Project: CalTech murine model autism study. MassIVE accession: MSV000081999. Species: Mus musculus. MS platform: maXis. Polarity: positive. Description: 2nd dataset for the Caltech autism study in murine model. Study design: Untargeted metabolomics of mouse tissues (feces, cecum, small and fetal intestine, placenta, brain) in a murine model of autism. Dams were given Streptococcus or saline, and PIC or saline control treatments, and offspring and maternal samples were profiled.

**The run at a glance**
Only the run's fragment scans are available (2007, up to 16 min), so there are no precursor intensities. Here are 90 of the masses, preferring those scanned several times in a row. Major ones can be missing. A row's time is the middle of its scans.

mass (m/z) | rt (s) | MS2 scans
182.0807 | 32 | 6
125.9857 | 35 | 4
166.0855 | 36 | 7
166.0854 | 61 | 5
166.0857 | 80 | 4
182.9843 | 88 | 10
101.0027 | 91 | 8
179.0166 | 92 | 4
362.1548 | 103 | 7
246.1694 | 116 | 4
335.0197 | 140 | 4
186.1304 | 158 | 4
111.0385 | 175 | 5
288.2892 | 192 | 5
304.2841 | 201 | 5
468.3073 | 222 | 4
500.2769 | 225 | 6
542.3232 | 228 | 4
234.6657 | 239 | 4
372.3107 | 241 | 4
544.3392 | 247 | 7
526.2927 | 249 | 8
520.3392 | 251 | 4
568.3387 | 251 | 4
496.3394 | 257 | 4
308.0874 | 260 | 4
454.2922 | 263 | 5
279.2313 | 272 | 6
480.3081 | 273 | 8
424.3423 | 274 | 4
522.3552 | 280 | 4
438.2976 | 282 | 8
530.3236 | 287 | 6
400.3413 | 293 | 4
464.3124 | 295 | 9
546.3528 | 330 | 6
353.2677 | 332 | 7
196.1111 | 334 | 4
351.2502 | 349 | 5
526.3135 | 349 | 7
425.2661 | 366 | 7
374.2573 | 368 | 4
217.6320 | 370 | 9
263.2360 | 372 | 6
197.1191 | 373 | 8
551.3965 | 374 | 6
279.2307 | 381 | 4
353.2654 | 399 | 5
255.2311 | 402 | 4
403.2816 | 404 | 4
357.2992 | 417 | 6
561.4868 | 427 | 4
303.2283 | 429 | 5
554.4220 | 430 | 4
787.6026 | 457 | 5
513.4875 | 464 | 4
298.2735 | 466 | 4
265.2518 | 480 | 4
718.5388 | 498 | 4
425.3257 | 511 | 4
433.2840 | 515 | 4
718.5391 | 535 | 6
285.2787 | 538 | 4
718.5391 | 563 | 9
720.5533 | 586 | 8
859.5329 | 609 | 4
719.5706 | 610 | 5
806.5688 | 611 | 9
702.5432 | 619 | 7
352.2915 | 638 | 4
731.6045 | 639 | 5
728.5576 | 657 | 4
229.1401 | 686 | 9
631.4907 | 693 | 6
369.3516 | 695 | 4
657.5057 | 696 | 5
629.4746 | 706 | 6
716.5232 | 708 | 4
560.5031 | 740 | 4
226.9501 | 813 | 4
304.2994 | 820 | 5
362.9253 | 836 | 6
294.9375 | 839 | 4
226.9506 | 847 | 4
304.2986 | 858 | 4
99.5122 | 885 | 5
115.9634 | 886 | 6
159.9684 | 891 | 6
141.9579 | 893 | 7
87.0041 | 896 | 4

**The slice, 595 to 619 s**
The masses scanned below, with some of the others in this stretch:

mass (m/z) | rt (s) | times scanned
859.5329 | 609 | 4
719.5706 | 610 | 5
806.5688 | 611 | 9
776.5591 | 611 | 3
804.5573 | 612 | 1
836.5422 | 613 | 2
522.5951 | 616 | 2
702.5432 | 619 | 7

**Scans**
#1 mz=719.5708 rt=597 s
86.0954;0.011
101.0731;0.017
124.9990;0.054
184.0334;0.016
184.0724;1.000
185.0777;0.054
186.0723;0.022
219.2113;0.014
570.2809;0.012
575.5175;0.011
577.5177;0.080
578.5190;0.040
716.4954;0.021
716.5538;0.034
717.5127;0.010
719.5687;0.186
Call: Ion C39H80N2O7P+, likely [M+H]+ of C39H79N2O7P; structure open. Estimated probability 0.90.
Assigned peaks:
184.0724 C5H15NO4P+
719.5687 C39H80N2O7P+ precursor

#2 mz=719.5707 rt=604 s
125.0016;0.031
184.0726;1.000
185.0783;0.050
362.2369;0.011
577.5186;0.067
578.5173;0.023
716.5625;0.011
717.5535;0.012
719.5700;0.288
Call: Ion C39H80N2O7P+, likely [M+H]+ of C39H79N2O7P; structure open. Estimated probability 0.91.
Assigned peaks:
184.0726 C5H15NO4P+
719.5700 C39H80N2O7P+ precursor

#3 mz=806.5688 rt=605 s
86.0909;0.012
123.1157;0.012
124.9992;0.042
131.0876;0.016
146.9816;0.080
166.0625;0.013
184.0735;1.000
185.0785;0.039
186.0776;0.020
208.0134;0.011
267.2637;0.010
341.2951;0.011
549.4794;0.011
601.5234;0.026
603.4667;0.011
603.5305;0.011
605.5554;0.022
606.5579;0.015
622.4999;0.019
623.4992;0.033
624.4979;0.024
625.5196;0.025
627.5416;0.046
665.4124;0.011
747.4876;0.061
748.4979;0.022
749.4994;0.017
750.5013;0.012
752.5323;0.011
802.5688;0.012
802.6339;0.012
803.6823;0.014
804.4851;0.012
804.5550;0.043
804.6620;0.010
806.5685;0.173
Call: Ion C46H81NO8P+, likely [M+H]+ of C46H80NO8P; structure open. Estimated probability 0.93.
Assigned peaks:
124.9992 C2H6O4P+
184.0735 C5H15NO4P+
806.5685 C46H81NO8P+ precursor

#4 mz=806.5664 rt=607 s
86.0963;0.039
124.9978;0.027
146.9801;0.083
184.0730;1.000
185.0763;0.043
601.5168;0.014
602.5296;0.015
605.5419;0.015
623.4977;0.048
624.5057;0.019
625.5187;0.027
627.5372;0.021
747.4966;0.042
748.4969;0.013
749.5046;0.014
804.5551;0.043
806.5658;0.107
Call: Ion C46H81NO8P+, likely [M+H]+ of C46H80NO8P; structure open. Estimated probability 0.95. Class: Glycerophospholipids.
Assigned peaks:
184.0730 C5H15NO4P+
747.4966 C43H72O8P+ loss of C3H9N
806.5658 C46H81NO8P+ precursor

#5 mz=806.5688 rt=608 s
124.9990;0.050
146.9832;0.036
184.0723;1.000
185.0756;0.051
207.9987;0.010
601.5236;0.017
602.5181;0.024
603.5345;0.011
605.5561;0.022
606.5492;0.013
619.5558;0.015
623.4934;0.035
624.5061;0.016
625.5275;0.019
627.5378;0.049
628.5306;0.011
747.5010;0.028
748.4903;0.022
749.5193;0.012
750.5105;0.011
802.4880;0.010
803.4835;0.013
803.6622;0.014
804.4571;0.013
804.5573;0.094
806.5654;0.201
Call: Ion C46H81NO8P+, likely [M+H]+ of C46H80NO8P; structure open. Estimated probability 0.90. Class: Glycerophospholipids.
Assigned peaks:
124.9990 C2H6O4P+
184.0723 C5H15NO4P+
806.5654 C46H81NO8P+ precursor

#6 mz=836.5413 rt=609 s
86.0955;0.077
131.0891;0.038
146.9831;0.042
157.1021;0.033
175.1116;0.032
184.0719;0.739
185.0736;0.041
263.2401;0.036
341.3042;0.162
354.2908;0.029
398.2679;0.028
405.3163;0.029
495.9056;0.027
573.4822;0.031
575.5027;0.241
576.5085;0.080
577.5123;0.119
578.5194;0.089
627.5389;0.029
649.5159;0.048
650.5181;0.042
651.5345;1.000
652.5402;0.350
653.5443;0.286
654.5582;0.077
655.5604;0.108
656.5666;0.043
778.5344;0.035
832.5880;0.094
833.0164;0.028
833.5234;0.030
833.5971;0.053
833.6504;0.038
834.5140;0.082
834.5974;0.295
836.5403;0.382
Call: Ion C46H79NO10P+, likely [M+H]+ of C46H78NO10P; structure open. Estimated probability 0.95.
Assigned peaks:
86.0955 C5H12N+
146.9831 C4H4O4P+
184.0719 C5H15NO4P+
341.3042 C21H41O3+
575.5027 C37H67O4+
836.5403 C46H79NO10P+ precursor

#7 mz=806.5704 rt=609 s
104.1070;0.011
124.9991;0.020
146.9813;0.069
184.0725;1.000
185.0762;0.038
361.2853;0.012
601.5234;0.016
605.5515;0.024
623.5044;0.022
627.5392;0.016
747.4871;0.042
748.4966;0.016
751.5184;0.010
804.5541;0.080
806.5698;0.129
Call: Ion C46H81NO8P+, likely [M+H]+ of C46H80NO8P; structure open. Estimated probability 0.93.
Assigned peaks:
184.0725 C5H15NO4P+
806.5698 C46H81NO8P+ precursor

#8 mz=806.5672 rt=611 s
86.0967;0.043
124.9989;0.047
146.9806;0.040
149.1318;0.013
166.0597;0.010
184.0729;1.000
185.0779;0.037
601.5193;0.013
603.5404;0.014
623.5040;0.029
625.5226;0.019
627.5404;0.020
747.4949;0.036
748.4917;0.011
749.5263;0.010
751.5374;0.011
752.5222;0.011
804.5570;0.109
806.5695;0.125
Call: Ion C46H81NO8P+, likely [M+H]+ of C46H80NO8P; structure open. Estimated probability 0.92.
Assigned peaks:
86.0967 C5H12N+
124.9989 C2H6O4P+
184.0729 C5H15NO4P+
806.5695 C46H81NO8P+ precursor

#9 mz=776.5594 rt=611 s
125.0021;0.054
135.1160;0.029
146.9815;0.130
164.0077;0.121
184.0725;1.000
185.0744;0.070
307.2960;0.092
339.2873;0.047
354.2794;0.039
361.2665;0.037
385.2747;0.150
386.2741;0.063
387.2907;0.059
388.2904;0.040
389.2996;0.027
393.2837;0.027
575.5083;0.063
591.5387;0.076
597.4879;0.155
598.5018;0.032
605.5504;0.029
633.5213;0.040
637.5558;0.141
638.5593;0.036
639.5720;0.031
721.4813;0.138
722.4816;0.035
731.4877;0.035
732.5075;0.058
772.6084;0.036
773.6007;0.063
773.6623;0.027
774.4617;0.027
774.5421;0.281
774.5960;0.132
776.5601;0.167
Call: Ion C45H79NO7P+, likely [M+H]+ of C45H78NO7P; structure open. This scan alone may not settle the call. Estimated probability 0.87.
Assigned peaks:
184.0725 C5H15NO4P+
339.2873 C21H39O3+
385.2747 C25H37O3+
387.2907 C25H39O3+
637.5558 C43H73O3+
776.5601 C45H79NO7P+ precursor

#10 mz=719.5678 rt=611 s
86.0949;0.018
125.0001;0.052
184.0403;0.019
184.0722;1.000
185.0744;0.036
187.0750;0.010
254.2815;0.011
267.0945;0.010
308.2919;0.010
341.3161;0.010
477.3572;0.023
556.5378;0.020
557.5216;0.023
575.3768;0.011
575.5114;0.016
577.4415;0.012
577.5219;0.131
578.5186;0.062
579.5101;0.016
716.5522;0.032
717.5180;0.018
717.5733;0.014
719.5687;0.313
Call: Ion C39H80N2O7P+, likely [M+H]+ of C39H79N2O7P; structure open. Estimated probability 0.88.
Assigned peaks:
125.0001 C2H6O4P+
184.0722 C5H15NO4P+
719.5687 C39H80N2O7P+ precursor

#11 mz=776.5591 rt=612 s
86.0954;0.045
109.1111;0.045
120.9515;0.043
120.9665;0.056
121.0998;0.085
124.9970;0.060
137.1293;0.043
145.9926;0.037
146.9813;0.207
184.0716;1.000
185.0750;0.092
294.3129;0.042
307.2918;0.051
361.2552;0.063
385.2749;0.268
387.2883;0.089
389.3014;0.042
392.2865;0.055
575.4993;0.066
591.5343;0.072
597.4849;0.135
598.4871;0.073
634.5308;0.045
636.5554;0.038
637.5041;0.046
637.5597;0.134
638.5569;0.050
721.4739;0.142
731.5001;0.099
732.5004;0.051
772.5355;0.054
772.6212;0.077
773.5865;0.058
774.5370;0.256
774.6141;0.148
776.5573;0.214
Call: Ion C45H79NO7P+, likely [M+H]+ of C45H78NO7P; structure open. Estimated probability 0.84.
Assigned peaks:
86.0954 C5H12N+
121.0998 C9H13+
184.0716 C5H15NO4P+
294.3129 C20H40N+
385.2749 C25H37O3+
387.2883 C25H39O3+
389.3014 C25H41O3+
575.4993 C37H67O4+
591.5343 C38H71O4+
634.5308 C39H73NO3P+
731.5001 C43H72O7P+ loss of C2H7N
732.5004 C42H71NO7P+ loss of C3H8
776.5573 C45H79NO7P+ precursor

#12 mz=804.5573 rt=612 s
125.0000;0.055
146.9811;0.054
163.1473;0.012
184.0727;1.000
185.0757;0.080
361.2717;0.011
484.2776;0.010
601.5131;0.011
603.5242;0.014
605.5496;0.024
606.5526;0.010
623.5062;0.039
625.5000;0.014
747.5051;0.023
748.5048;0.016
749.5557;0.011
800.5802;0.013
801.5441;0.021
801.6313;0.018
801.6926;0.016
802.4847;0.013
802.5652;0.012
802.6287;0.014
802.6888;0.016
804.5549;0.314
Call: [M+H]+ of PC 38:7, C46H78NO8P. Estimated probability 0.96.
Assigned peaks:
125.0000 C2H6O4P+
184.0727 C5H15NO4P+
804.5549 C46H79NO8P+ precursor

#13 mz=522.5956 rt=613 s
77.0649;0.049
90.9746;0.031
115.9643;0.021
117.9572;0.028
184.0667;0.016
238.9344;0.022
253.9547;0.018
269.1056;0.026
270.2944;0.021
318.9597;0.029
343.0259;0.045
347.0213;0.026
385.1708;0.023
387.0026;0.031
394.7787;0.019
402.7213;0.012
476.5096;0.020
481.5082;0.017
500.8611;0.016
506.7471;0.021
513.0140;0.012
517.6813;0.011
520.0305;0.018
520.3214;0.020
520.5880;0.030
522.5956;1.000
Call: Best ion formula, uncertain: C36H76N+.

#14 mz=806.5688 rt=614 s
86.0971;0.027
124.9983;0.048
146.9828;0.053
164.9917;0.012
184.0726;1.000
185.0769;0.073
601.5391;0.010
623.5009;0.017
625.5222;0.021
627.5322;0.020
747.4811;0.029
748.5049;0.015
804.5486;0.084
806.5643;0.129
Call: Ion C46H81NO8P+, likely [M+H]+ of C46H80NO8P; structure open. Estimated probability 0.93.
Assigned peaks:
124.9983 C2H6O4P+
146.9828 C4H4O4P+
184.0726 C5H15NO4P+
806.5643 C46H81NO8P+ precursor

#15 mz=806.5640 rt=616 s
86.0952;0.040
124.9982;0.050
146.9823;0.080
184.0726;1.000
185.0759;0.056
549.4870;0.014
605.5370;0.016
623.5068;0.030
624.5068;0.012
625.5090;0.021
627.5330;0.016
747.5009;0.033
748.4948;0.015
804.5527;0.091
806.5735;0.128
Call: Ion C46H81NO8P+, likely [M+H]+ of C46H80NO8P; structure open. Estimated probability 0.92.
Assigned peaks:
86.0952 C5H12N+
124.9982 C2H6O4P+
184.0726 C5H15NO4P+
806.5735 C46H81NO8P+ precursor

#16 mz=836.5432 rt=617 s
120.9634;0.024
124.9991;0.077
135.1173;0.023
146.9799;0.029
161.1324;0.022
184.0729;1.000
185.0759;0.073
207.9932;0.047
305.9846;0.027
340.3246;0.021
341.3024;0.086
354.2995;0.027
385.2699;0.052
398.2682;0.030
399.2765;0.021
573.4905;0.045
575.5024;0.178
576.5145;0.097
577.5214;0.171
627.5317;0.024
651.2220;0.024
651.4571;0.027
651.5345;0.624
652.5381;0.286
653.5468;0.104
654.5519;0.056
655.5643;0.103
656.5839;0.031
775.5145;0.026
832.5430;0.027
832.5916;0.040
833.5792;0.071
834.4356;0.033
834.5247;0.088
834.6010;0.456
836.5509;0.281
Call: Ion C46H79NO10P+, likely [M+H]+ of C46H78NO10P; structure open. Estimated probability 0.95.
Assigned peaks:
124.9991 C2H6O4P+
184.0729 C5H15NO4P+
341.3024 C21H41O3+
575.5024 C37H67O4+
653.5468 C43H73O4+
655.5643 C43H75O4+
836.5509 C46H79NO10P+ precursor

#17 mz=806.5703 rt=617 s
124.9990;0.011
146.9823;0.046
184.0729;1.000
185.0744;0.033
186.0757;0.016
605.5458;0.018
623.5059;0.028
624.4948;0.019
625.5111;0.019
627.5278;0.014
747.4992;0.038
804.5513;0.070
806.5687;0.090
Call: Ion C46H81NO8P+, likely [M+H]+ of C46H80NO8P; structure open. Estimated probability 0.93.
Assigned peaks:
184.0729 C5H15NO4P+
806.5687 C46H81NO8P+ precursor

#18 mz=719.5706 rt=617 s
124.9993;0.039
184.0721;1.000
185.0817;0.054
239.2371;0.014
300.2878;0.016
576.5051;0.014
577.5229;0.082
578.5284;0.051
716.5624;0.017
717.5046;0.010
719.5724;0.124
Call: Ion C39H80N2O7P+, likely [M+H]+ of C39H79N2O7P; structure open. Estimated probability 0.90.
Assigned peaks:
184.0721 C5H15NO4P+
185.0817 C9H13O4+
578.5284 C33H73NO4P+
719.5724 C39H80N2O7P+ precursor

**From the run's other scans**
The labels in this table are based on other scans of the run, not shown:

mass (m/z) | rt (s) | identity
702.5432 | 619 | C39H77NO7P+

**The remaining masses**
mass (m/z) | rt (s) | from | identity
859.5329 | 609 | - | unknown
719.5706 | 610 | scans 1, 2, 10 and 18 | probably C39H79N2O7P [M+H]+
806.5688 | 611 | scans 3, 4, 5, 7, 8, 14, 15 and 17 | probably C46H80NO8P [M+H]+
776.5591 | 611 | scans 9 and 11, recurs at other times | probably C45H78NO7P [M+H]+ (perhaps background, or a peak's tail)
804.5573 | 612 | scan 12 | PC 38:7, C46H78NO8P [M+H]+
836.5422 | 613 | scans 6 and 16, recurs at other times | probably C46H78NO10P [M+H]+ (perhaps background, or a peak's tail)
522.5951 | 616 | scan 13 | tentatively C36H76N+